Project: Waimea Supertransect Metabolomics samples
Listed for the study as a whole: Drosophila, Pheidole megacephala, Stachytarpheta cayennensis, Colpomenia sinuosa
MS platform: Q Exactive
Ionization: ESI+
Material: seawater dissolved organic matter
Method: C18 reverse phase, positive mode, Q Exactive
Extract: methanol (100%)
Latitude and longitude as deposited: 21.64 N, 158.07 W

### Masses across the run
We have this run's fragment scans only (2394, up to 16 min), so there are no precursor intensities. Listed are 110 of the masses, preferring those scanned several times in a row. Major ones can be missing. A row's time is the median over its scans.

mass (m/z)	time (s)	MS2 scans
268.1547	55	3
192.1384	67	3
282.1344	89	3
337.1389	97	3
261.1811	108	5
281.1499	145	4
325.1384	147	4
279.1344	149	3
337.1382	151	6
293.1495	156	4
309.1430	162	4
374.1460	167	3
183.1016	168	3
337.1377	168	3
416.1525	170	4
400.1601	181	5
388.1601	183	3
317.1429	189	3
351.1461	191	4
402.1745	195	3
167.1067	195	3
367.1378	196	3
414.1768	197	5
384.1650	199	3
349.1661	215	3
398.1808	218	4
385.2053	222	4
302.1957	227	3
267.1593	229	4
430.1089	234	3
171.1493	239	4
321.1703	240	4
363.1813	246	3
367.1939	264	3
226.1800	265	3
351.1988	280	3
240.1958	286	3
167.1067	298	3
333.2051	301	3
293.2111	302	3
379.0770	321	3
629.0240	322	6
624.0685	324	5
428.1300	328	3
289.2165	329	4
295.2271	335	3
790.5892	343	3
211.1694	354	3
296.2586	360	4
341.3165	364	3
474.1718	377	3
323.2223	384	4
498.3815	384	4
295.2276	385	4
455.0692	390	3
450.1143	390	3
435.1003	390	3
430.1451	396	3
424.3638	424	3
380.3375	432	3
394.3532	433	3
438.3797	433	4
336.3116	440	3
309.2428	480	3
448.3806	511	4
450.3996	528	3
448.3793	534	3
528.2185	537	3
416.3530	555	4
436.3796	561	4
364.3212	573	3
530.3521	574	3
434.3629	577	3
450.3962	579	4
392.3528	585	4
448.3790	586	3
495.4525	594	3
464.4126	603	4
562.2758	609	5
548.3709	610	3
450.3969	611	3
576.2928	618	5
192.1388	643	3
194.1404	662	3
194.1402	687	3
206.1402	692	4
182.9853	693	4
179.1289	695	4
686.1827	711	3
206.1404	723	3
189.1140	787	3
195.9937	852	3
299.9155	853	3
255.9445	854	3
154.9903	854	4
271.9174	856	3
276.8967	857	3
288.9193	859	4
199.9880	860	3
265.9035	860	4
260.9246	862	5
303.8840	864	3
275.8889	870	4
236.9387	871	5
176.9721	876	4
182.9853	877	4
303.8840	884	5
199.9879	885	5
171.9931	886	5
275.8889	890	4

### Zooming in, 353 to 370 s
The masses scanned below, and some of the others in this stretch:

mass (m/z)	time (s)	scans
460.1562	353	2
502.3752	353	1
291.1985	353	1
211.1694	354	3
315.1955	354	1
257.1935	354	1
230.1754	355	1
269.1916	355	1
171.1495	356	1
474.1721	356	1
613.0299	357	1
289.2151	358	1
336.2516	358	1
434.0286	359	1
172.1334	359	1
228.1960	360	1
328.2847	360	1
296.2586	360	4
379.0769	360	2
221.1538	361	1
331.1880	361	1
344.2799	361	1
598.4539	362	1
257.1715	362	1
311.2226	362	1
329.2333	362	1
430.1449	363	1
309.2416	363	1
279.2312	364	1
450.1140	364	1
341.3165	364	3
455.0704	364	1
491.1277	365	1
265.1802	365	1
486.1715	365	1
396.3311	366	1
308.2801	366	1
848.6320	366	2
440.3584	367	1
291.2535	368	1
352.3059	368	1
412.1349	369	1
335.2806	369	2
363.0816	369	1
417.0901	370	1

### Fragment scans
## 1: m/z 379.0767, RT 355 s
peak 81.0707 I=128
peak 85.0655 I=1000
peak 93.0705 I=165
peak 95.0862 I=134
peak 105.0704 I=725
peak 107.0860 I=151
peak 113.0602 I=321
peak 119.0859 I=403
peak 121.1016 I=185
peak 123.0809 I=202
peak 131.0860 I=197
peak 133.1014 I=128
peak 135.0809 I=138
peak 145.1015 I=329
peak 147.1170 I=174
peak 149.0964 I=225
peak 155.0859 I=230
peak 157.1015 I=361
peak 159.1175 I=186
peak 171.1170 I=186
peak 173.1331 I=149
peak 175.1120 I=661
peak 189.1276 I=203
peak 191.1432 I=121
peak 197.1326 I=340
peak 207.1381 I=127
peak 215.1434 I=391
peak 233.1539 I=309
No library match. Candidate ion formulas, none certain: C16H20BrN4O2+ 0.49. Small ions: 173.1331 C13H17+, 171.1170 C13H15+, 159.1175 C12H15+, 157.1015 C12H13+, 155.0859 C12H11+, 147.1170 C11H15+, 145.1015 C11H13+, 135.0809 C9H11O+, 133.1014 C10H13+, 131.0860 C10H11+, 123.0809 C8H11O+, 121.1016 C9H13+, 119.0859 C9H11+, 113.0602 C6H9O2+, 107.0860 C8H11+, 105.0704 C8H9+, 95.0862 C7H11+, 93.0705 C7H9+, 85.0655 C5H9O+, 81.0707 C6H9+.

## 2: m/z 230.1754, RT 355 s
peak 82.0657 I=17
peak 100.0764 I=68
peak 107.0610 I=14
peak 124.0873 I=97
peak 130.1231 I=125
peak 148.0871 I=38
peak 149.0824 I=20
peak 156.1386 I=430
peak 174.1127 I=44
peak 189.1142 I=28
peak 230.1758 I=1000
C12H24NO3+; most likely C12H23NO3 as [M+H]+. No structure assigned.
Annotated peaks: 230.1758 C12H24NO3+ (precursor); 174.1127 C8H16NO3+ (loss of C4H8); 156.1386 C9H18NO+ (loss of C3H6O2); 130.1231 C7H16NO+ (loss of C5H8O2); 100.0764 C5H10NO+ (loss of C7H14O2); 82.0657 C5H8N+ (loss of C7H16O3)
Ranked candidates for C12H23NO3 [M+H]+: Icaridin, CCC(C)OC(=O)N1CCCCC1CCO: 23%; 2-(2,3-dimethylpentanoylamino)-3-methylbutanoic acid, CCC(C)C(C)C(=O)NC(C(=O)O)C(C)C: 4%; none of these: 73%

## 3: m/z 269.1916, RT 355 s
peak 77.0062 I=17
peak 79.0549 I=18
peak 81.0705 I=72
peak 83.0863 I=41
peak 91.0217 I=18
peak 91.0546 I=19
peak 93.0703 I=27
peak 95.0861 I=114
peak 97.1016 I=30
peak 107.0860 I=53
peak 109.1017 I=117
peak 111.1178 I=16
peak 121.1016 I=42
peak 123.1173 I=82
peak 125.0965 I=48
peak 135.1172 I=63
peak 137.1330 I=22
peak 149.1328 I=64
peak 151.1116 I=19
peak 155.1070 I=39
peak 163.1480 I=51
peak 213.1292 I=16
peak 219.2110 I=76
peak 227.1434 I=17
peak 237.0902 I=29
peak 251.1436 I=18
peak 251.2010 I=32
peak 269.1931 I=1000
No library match. Formula: undetermined. Losses from the precursor: C4H8 to 213.1292. Small ions: 149.1328 C11H17+, 137.1330 C10H17+, 135.1172 C10H15+, 125.0965 C8H13O+, 123.1173 C9H15+, 121.1016 C9H13+, 111.1178 C8H15+, 109.1017 C8H13+, 107.0860 C8H11+, 97.1016 C7H13+, 95.0861 C7H11+, 93.0703 C7H9+, 91.0546 C7H7+, 83.0863 C6H11+, 81.0705 C6H9+, 79.0549 C6H7+. Commonly read as 91.0546 (benzyl or tropylium), though other structures fit.

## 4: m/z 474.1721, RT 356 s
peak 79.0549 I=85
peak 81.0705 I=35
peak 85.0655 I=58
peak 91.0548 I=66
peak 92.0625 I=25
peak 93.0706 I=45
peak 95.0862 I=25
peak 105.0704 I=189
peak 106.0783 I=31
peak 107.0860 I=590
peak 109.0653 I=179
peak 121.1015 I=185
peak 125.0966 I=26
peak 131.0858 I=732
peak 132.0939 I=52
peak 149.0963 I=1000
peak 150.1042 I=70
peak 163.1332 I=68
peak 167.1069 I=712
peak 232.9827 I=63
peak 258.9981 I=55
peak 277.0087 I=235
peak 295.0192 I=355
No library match. Candidate ion formulas, none certain: C19H28N3O11+ 0.17. Small ions: 163.1332 C8H19O3+, 131.0858 C10H11+, 121.1015 C9H13+, 109.0653 C7H9O+, 107.0860 C8H11+, 105.0704 C8H9+, 91.0548 C7H7+, 85.0655 C5H9O+, 79.0549 C6H7+.

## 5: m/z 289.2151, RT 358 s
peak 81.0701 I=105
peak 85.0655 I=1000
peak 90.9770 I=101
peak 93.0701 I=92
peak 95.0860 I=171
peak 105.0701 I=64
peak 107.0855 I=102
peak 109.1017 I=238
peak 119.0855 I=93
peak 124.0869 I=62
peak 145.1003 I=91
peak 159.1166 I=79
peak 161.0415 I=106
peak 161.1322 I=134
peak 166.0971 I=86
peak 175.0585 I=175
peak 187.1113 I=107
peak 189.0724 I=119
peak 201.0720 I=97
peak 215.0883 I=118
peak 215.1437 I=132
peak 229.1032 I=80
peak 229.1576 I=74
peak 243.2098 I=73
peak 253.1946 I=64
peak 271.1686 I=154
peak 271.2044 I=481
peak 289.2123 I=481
Best ion formula, uncertain: C19H29O2+. A better scan would help confirm this.
Annotated peaks: 215.1437 C15H19O+ (loss of C4H10O); 159.1166 C12H15+ (loss of C7H14O2); 119.0855 C9H11+ (loss of C10H18O2); 109.1017 C8H13+ (loss of C11H16O2); 107.0855 C8H11+ (loss of C11H18O2); 105.0701 C8H9+ (loss of C11H20O2); 95.0860 C7H11+ (loss of C12H18O2); 93.0701 C7H9+ (loss of C12H20O2); 85.0655 C5H9O+; 81.0701 C6H9+

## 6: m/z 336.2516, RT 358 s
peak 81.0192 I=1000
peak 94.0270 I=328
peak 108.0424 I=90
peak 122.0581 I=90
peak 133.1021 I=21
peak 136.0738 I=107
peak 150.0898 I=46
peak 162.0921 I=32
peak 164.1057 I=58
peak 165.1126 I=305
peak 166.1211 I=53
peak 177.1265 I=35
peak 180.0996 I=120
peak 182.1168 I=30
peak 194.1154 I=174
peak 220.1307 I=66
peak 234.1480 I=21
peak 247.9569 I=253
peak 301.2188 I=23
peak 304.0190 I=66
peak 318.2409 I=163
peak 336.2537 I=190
C18H35NNaO3+; most likely C18H35NO3 as [M+Na]+. No structure assigned.
Annotated peaks: 336.2537 C18H35NNaO3+ (precursor); 318.2409 C18H33NNaO2+ (loss of H2O); 194.1154 C9H17NNaO2+ (loss of C9H18O); 180.0996 C8H15NNaO2+ (loss of C10H20O); 166.1211 C8H17NNaO+ (loss of C10H18O2); 164.1057 C8H15NNaO+ (loss of C10H20O2); 150.0898 C7H13NNaO+ (loss of C11H22O2); 136.0738 C6H11NNaO+; 122.0581 C5H9NNaO+; 108.0424 C4H7NNaO+; 94.0270 C3H5NNaO+

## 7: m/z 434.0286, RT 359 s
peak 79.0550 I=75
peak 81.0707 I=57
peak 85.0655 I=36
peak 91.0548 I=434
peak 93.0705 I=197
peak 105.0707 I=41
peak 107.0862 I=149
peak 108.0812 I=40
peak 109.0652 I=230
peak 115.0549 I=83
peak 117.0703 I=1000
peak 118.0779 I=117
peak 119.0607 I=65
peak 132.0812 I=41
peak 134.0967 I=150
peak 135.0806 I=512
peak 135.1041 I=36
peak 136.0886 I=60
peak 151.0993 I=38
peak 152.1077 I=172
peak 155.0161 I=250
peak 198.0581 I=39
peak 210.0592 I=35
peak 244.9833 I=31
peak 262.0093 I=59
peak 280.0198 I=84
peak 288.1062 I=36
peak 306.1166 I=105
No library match. Candidate ion formulas, none certain: C17H17BrN5O2S+ 0.35. Small ions: 152.1077 C9H14NO+, 134.0967 C9H12N+, 119.0607 C7H7N2+, 117.0703 C9H9+, 115.0549 C9H7+, 109.0652 C7H9O+, 107.0862 C8H11+, 93.0705 C7H9+, 91.0548 C7H7+, 81.0707 C6H9+, 79.0550 C6H7+. Commonly read as 91.0548 (benzyl or tropylium), though other structures fit.

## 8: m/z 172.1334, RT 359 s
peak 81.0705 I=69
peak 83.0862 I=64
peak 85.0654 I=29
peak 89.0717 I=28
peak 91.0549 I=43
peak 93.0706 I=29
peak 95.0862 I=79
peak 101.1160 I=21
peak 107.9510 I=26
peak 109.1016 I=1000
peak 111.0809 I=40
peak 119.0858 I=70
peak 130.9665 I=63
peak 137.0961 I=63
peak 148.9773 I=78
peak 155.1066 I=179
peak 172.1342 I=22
C9H18NO2+; most likely C9H14O2 as [M+NH4]+. No structure assigned.
Annotated peaks: 172.1342 C9H18NO2+ (precursor); 155.1066 C9H15O2+ (loss of NH3); 137.0961 C9H13O+ (loss of H2O + NH3); 119.0858 C9H11+ (loss of 2 H2O + NH3); 111.0809 C7H11O+ (loss of C2H7NO); 109.1016 C8H13+ (loss of CH5NO2); 95.0862 C7H11+ (loss of C2H7NO2); 91.0549 C7H7+; 83.0862 C6H11+ (loss of C3H7NO2); 81.0705 C6H9+ (loss of C3H9NO2)

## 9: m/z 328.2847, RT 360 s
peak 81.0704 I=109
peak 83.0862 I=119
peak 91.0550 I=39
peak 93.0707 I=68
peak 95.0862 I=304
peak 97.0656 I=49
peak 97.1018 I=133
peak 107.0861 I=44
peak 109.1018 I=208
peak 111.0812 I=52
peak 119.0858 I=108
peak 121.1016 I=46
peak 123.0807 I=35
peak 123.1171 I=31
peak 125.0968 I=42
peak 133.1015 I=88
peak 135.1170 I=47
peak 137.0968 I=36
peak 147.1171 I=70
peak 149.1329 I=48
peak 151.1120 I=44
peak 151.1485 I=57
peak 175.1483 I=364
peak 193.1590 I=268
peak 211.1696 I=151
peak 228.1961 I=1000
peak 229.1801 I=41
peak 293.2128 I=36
The ion is C19H38NO3+. A better scan would help confirm this.
Annotated peaks: 229.1801 C13H25O3+ (loss of C6H13N); 228.1961 C13H26NO2+ (loss of C6H12O); 211.1696 C13H23O2+ (loss of C6H15NO); 175.1483 C13H19+; 151.1485 C11H19+ (loss of C8H19NO3); 151.1120 C10H15O+; 149.1329 C11H17+; 147.1171 C11H15+; 135.1170 C10H15+; 133.1015 C10H13+; 125.0968 C8H13O+; 121.1016 C9H13+; 119.0858 C9H11+; 111.0812 C7H11O+; 109.1018 C8H13+; 107.0861 C8H11+; 97.1018 C7H13+; 97.0656 C6H9O+; 95.0862 C7H11+; 93.0707 C7H9+; 83.0862 C6H11+; 81.0704 C6H9+

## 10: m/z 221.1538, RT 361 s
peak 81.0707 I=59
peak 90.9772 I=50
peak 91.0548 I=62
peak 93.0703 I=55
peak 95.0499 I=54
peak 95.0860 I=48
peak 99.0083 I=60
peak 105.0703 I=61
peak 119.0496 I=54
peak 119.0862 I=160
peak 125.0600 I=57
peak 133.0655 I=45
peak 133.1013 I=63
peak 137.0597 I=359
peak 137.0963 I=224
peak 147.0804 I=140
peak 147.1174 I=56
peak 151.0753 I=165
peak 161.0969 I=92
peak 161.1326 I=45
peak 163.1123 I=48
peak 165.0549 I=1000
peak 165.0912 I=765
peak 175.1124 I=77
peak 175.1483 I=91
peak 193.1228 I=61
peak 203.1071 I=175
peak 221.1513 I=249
The ion is C14H21O2+. Another ion of the same compound would help confirm this.
Annotated peaks: 193.1228 C12H17O2+ (loss of C2H4); 175.1483 C13H19+ (loss of CH2O2); 175.1124 C12H15O+ (loss of C2H6O); 165.0912 C10H13O2+ (loss of C4H8); 163.1123 C11H15O+ (loss of C3H6O); 161.1326 C12H17+ (loss of C2H4O2); 161.0969 C11H13O+ (loss of C3H8O); 151.0753 C9H11O2+ (loss of C5H10); 147.1174 C11H15+ (loss of C3H6O2); 147.0804 C10H11O+ (loss of C4H10O); 137.0963 C9H13O+ (loss of C5H8O); 137.0597 C8H9O2+ (loss of C6H12); 133.1013 C10H13+ (loss of C4H8O2); 133.0655 C9H9O+ (loss of C5H12O); 125.0600 C7H9O2+ (loss of C7H12); 119.0862 C9H11+ (loss of C5H10O2); 119.0496 C8H7O+ (loss of C6H14O); 105.0703 C8H9+ (loss of C6H12O2); 95.0860 C7H11+ (loss of C7H10O2); 95.0499 C6H7O+ (loss of C8H14O); 93.0703 C7H9+ (loss of C7H12O2); 91.0548 C7H7+ (loss of C7H14O2); 81.0707 C6H9+ (loss of C8H12O2)

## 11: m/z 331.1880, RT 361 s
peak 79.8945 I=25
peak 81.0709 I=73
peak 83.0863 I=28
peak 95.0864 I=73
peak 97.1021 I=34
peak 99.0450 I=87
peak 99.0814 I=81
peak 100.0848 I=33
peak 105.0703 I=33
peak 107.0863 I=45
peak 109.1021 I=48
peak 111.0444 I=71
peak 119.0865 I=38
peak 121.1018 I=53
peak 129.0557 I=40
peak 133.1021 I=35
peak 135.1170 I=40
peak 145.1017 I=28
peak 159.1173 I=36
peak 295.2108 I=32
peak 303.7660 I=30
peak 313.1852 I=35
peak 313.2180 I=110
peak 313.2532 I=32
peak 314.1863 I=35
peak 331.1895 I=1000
Elutes with scan 8, and together they fit one molecule, C9H14O2, as [M+NH4]+ there and [2M+Na]+ here. That would make the ion C18H28NaO4+.
Annotated peaks: 331.1895 C18H28NaO4+ (precursor); 314.1863 C18H27NaO3+•; 159.1173 C12H15+ (loss of C6H13NaO4); 145.1017 C11H13+ (loss of C7H15NaO4); 135.1170 C10H15+ (loss of C8H13NaO4); 133.1021 C10H13+ (loss of C8H15NaO4); 129.0557 C6H9O3+; 121.1018 C9H13+; 119.0865 C9H11+; 111.0444 C6H7O2+; 109.1021 C8H13+; 107.0863 C8H11+; 105.0703 C8H9+; 99.0814 C6H11O+; 99.0450 C5H7O2+; 97.1021 C7H13+; 95.0864 C7H11+; 83.0863 C6H11+; 81.0709 C6H9+

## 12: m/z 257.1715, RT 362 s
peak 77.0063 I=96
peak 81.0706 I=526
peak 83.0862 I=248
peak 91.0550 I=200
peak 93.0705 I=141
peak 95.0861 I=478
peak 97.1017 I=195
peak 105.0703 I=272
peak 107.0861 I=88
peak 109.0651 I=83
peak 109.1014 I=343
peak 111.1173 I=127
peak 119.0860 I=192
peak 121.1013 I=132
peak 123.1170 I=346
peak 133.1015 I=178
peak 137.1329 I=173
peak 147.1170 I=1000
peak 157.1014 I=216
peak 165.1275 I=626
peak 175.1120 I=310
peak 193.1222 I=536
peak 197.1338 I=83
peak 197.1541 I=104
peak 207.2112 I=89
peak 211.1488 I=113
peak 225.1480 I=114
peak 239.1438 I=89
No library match. Formula: undetermined.

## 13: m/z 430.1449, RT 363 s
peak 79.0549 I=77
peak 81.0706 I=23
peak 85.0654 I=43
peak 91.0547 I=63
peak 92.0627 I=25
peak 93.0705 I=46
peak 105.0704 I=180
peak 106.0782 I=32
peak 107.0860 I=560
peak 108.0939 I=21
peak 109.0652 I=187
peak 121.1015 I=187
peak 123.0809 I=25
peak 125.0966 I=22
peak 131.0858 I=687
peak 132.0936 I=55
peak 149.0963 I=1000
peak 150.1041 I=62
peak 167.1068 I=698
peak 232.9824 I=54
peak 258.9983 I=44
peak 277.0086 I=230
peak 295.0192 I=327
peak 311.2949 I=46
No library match. Formula: undetermined. Small ions: 131.0858 C10H11+, 121.1015 C9H13+, 109.0652 C7H9O+, 107.0860 C8H11+, 105.0704 C8H9+, 91.0547 C7H7+, 79.0549 C6H7+.

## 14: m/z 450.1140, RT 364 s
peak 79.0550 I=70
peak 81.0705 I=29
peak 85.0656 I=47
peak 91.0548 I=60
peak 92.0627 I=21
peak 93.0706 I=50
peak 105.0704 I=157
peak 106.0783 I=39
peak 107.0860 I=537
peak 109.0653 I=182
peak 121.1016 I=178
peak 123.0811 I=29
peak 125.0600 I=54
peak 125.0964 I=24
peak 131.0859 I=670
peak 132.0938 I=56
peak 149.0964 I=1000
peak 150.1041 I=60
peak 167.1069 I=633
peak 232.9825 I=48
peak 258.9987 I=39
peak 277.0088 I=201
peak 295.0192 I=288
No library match. Candidate ion formulas, none certain: C15H26NNaO11P+ 0.20. Small ions: 131.0859 C10H11+, 125.0600 C7H9O2+, 121.1016 C9H13+, 109.0653 C7H9O+, 107.0860 C8H11+, 105.0704 C8H9+, 91.0548 C7H7+, 79.0550 C6H7+.

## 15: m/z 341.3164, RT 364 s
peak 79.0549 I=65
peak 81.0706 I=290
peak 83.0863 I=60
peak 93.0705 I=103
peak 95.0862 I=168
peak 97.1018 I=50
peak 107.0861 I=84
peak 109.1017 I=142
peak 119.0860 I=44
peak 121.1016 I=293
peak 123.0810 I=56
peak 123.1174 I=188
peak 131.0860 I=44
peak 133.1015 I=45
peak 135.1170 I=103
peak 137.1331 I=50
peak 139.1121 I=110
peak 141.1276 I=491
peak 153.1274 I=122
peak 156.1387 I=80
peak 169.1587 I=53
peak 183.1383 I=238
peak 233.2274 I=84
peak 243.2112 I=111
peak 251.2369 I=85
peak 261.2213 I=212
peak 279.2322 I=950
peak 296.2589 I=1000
Best ion formula, uncertain: C20H41N2O2+. A better scan would help confirm this.
Annotated peaks: 296.2589 C18H34NO2+ (loss of C2H7N); 233.2274 C17H29+; 183.1383 C11H19O2+ (loss of C9H22N2); 169.1587 C11H21O+ (loss of C9H20N2O); 156.1387 C9H18NO+ (loss of C11H23NO); 153.1274 C10H17O+ (loss of C10H24N2O); 141.1276 C9H17O+; 139.1121 C9H15O+; 137.1331 C10H17+; 135.1170 C10H15+; 133.1015 C10H13+; 131.0860 C10H11+; 123.1174 C9H15+; 123.0810 C8H11O+; 121.1016 C9H13+; 119.0860 C9H11+; 109.1017 C8H13+; 107.0861 C8H11+; 97.1018 C7H13+; 95.0862 C7H11+; 93.0705 C7H9+; 83.0863 C6H11+; 81.0706 C6H9+; 79.0549 C6H7+

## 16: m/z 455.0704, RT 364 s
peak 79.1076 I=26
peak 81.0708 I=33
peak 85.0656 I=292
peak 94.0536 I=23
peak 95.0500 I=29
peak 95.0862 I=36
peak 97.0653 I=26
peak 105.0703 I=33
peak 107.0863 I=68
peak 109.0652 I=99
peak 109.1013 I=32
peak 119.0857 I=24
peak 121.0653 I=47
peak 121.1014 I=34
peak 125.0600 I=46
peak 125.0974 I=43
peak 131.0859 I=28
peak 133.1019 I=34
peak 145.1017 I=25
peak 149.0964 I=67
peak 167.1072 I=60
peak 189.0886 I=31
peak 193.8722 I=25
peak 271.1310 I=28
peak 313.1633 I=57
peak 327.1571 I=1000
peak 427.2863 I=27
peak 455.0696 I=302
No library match. Formula: undetermined. Small ions: 109.0652 C7H9O+, 107.0863 C8H11+, 85.0656 C5H9O+.

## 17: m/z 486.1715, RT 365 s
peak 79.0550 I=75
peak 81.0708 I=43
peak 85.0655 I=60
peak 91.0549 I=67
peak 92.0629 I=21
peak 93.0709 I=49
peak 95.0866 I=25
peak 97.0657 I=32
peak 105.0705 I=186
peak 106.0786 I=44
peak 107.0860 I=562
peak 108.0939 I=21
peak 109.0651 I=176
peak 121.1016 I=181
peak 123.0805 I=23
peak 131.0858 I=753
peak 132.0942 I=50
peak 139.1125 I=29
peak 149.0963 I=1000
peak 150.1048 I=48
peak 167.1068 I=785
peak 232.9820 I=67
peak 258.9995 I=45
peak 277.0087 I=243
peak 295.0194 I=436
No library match. Candidate ion formulas, none certain: C20H28N3O11+ 0.16. Small ions: 131.0858 C10H11+, 121.1016 C9H13+, 109.0651 C7H9O+, 107.0860 C8H11+, 105.0705 C8H9+, 91.0549 C7H7+, 85.0655 C5H9O+, 79.0550 C6H7+.

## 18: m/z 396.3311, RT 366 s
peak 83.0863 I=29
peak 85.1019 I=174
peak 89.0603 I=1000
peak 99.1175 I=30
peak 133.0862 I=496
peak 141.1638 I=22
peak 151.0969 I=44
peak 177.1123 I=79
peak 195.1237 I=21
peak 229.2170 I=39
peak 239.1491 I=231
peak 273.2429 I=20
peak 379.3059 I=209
[M+NH4]+ of C20H42O6; a weak lead is 2-[2-[2-[2-(2-decoxyethoxy)ethoxy]ethoxy]ethoxy]ethanol, CCCCCCCCCCOCCOCCOCCOCCOCCO or something close to it. Class: Organooxygen compounds.
Annotated peaks: 379.3059 C20H43O6+ (loss of NH3); 239.1491 C10H23O6+ (loss of C10H23N); 177.1123 C8H17O4+; 151.0969 C6H15O4+; 133.0862 C6H13O3+; 89.0603 C4H9O2+; 85.1019 C6H13+

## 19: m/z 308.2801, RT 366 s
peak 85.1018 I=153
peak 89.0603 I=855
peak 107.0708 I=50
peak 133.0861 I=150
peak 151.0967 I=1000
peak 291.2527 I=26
[M+NH4]+ of C16H34O4; a weak lead is 2-[2-(2-decoxyethoxy)ethoxy]ethanol, CCCCCCCCCCOCCOCCOCCO or something close to it. Class: Organooxygen compounds.
Annotated peaks: 151.0967 C6H15O4+ (loss of C10H23N); 107.0708 C4H11O3+; 85.1018 C6H13+

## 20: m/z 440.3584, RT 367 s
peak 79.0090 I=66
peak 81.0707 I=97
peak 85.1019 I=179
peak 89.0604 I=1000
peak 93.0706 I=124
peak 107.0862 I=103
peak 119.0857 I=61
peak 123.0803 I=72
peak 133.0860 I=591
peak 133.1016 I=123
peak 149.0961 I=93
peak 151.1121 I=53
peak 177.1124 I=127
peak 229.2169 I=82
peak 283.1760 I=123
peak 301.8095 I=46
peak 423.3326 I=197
[M+NH4]+ of C22H46O7; a weak lead is CCCCCCCCCCOCCOCCOCCOCCOCCOCCO or something close to it. Class: Organooxygen compounds.
Annotated peaks: 423.3326 C22H47O7+ (loss of NH3); 283.1760 C12H27O7+ (loss of C10H23N); 229.2169 C14H29O2+; 177.1124 C8H17O4+; 151.1121 C10H15O+; 149.0961 C10H13O+; 133.1016 C10H13+; 133.0860 C6H13O3+; 123.0803 C8H11O+; 119.0857 C9H11+; 107.0862 C8H11+; 93.0706 C7H9+; 89.0604 C4H9O2+; 85.1019 C6H13+; 81.0707 C6H9+
Ranked candidates for C22H46O7 [M+NH4]+: CCCCCCCCCCOCCOCCOCCOCCOCCOCCO: 45%; CC(C)CCCCCCCOCCOCCOCCOCCOCCOCCO: 6%; none of these: 49%

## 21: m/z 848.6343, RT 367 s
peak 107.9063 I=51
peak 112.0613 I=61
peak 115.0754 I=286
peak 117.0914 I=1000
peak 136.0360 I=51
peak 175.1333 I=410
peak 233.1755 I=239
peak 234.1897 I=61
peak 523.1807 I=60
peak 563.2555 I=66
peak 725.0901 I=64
[M+NH4]+ of C42H86O15; best candidate, uncertain: CC(O)COC(C)COC(C)COC(C)COC(C)COC(C)COC(C)COC(C)COC(C)COC(C)COC(C)COC(C)COC(C)COC(C)CO. Class: Organooxygen compounds.
Annotated peaks: 233.1755 C12H25O4+; 175.1333 C9H19O3+; 117.0914 C6H13O2+; 115.0754 C6H11O2+
Ranked candidates for C42H86O15 [M+NH4]+: CC(O)COC(C)COC(C)COC(C)COC(C)COC(C)COC(C)COC(C)COC(C)COC(C)COC(C)COC(C)COC(C)COC(C)CO: 59%; none of these: 41%

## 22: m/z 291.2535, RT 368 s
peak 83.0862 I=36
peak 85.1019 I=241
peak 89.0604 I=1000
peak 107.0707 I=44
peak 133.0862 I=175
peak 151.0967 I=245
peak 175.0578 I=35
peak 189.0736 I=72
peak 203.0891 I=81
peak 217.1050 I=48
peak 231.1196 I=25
Elutes with scan 19, and together they fit one molecule, C16H34O4, as [M+NH4]+ there and [M+H]+ here. [M+H]+ of C16H34O4; a weak lead is 2-[2-(2-decoxyethoxy)ethoxy]ethanol, CCCCCCCCCCOCCOCCOCCO or something close to it. Class: Organooxygen compounds.
Annotated peaks: 151.0967 C6H15O4+ (loss of C10H20); 107.0707 C4H11O3+ (loss of C12H24O); 85.1019 C6H13+

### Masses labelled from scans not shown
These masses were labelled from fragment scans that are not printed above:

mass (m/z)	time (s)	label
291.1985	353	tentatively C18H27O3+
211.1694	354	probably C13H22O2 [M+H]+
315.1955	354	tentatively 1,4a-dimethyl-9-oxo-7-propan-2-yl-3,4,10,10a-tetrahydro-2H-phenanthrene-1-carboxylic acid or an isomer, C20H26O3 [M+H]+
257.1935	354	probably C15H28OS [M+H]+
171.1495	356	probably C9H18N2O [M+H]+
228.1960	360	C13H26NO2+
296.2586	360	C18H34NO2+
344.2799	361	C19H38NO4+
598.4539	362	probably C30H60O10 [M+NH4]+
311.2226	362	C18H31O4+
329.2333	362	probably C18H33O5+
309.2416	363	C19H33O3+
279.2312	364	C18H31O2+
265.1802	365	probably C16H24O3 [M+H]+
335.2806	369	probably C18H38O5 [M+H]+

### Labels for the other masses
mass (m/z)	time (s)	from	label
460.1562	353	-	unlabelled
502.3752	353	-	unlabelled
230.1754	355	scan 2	probably C12H23NO3 [M+H]+
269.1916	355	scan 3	unlabelled
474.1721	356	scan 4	unlabelled
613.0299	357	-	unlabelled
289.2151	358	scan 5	tentatively C19H29O2+
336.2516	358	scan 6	probably C18H35NO3 [M+Na]+
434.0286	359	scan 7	unlabelled
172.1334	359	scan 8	probably C9H14O2 [M+NH4]+
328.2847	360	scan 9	probably C19H38NO3+
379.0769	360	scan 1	unlabelled
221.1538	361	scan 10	probably C14H21O2+
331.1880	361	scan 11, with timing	probably [2M+Na]+ of the molecule that gives 172.1334 (C9H14O2)
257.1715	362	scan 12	unlabelled
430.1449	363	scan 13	unlabelled
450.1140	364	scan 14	unlabelled
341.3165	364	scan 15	tentatively C20H41N2O2+
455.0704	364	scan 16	unlabelled
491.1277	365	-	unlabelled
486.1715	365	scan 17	unlabelled
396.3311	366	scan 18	tentatively 2-[2-[2-[2-(2-decoxyethoxy)ethoxy]ethoxy]ethoxy]ethanol or an isomer, C20H42O6 [M+NH4]+, usually a lab contaminant
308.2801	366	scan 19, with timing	probably [M+NH4]+ of the molecule that gives 291.2535 (tentatively 2-[2-(2-decoxyethoxy)ethoxy]ethanol or an isomer), usually a lab contaminant
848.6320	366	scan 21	tentatively CC(O)COC(C)COC(C)COC(C)COC(C)COC(C)COC(C)COC(C)COC(C)COC(C)COC(C)COC(C)COC(C)COC(C)CO, C42H86O15 [M+NH4]+, usually a lab contaminant
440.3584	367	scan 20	tentatively CCCCCCCCCCOCCOCCOCCOCCOCCOCCO or an isomer, C22H46O7 [M+NH4]+, usually a lab contaminant
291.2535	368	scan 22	tentatively 2-[2-(2-decoxyethoxy)ethoxy]ethanol or an isomer, C16H34O4 [M+H]+, usually a lab contaminant
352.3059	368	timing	probably [M+NH4]+ of the molecule that gives 335.2806 (C18H38O5)
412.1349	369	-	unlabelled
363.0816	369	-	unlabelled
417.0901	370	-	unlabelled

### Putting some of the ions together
- At 359 s, 2 masses probably come from one molecule, C9H14O2: 172.1334 [M+NH4]+ and 331.1880 [2M+Na]+.
- At 368 s, 2 masses probably come from one molecule, tentatively 2-[2-(2-decoxyethoxy)ethoxy]ethanol or an isomer (C16H34O4), usually a lab contaminant: 291.2535 [M+H]+ and 308.2801 [M+NH4]+.
- At 369 s, 2 masses probably come from one molecule, C18H38O5: 335.2806 [M+H]+ and 352.3059 [M+NH4]+.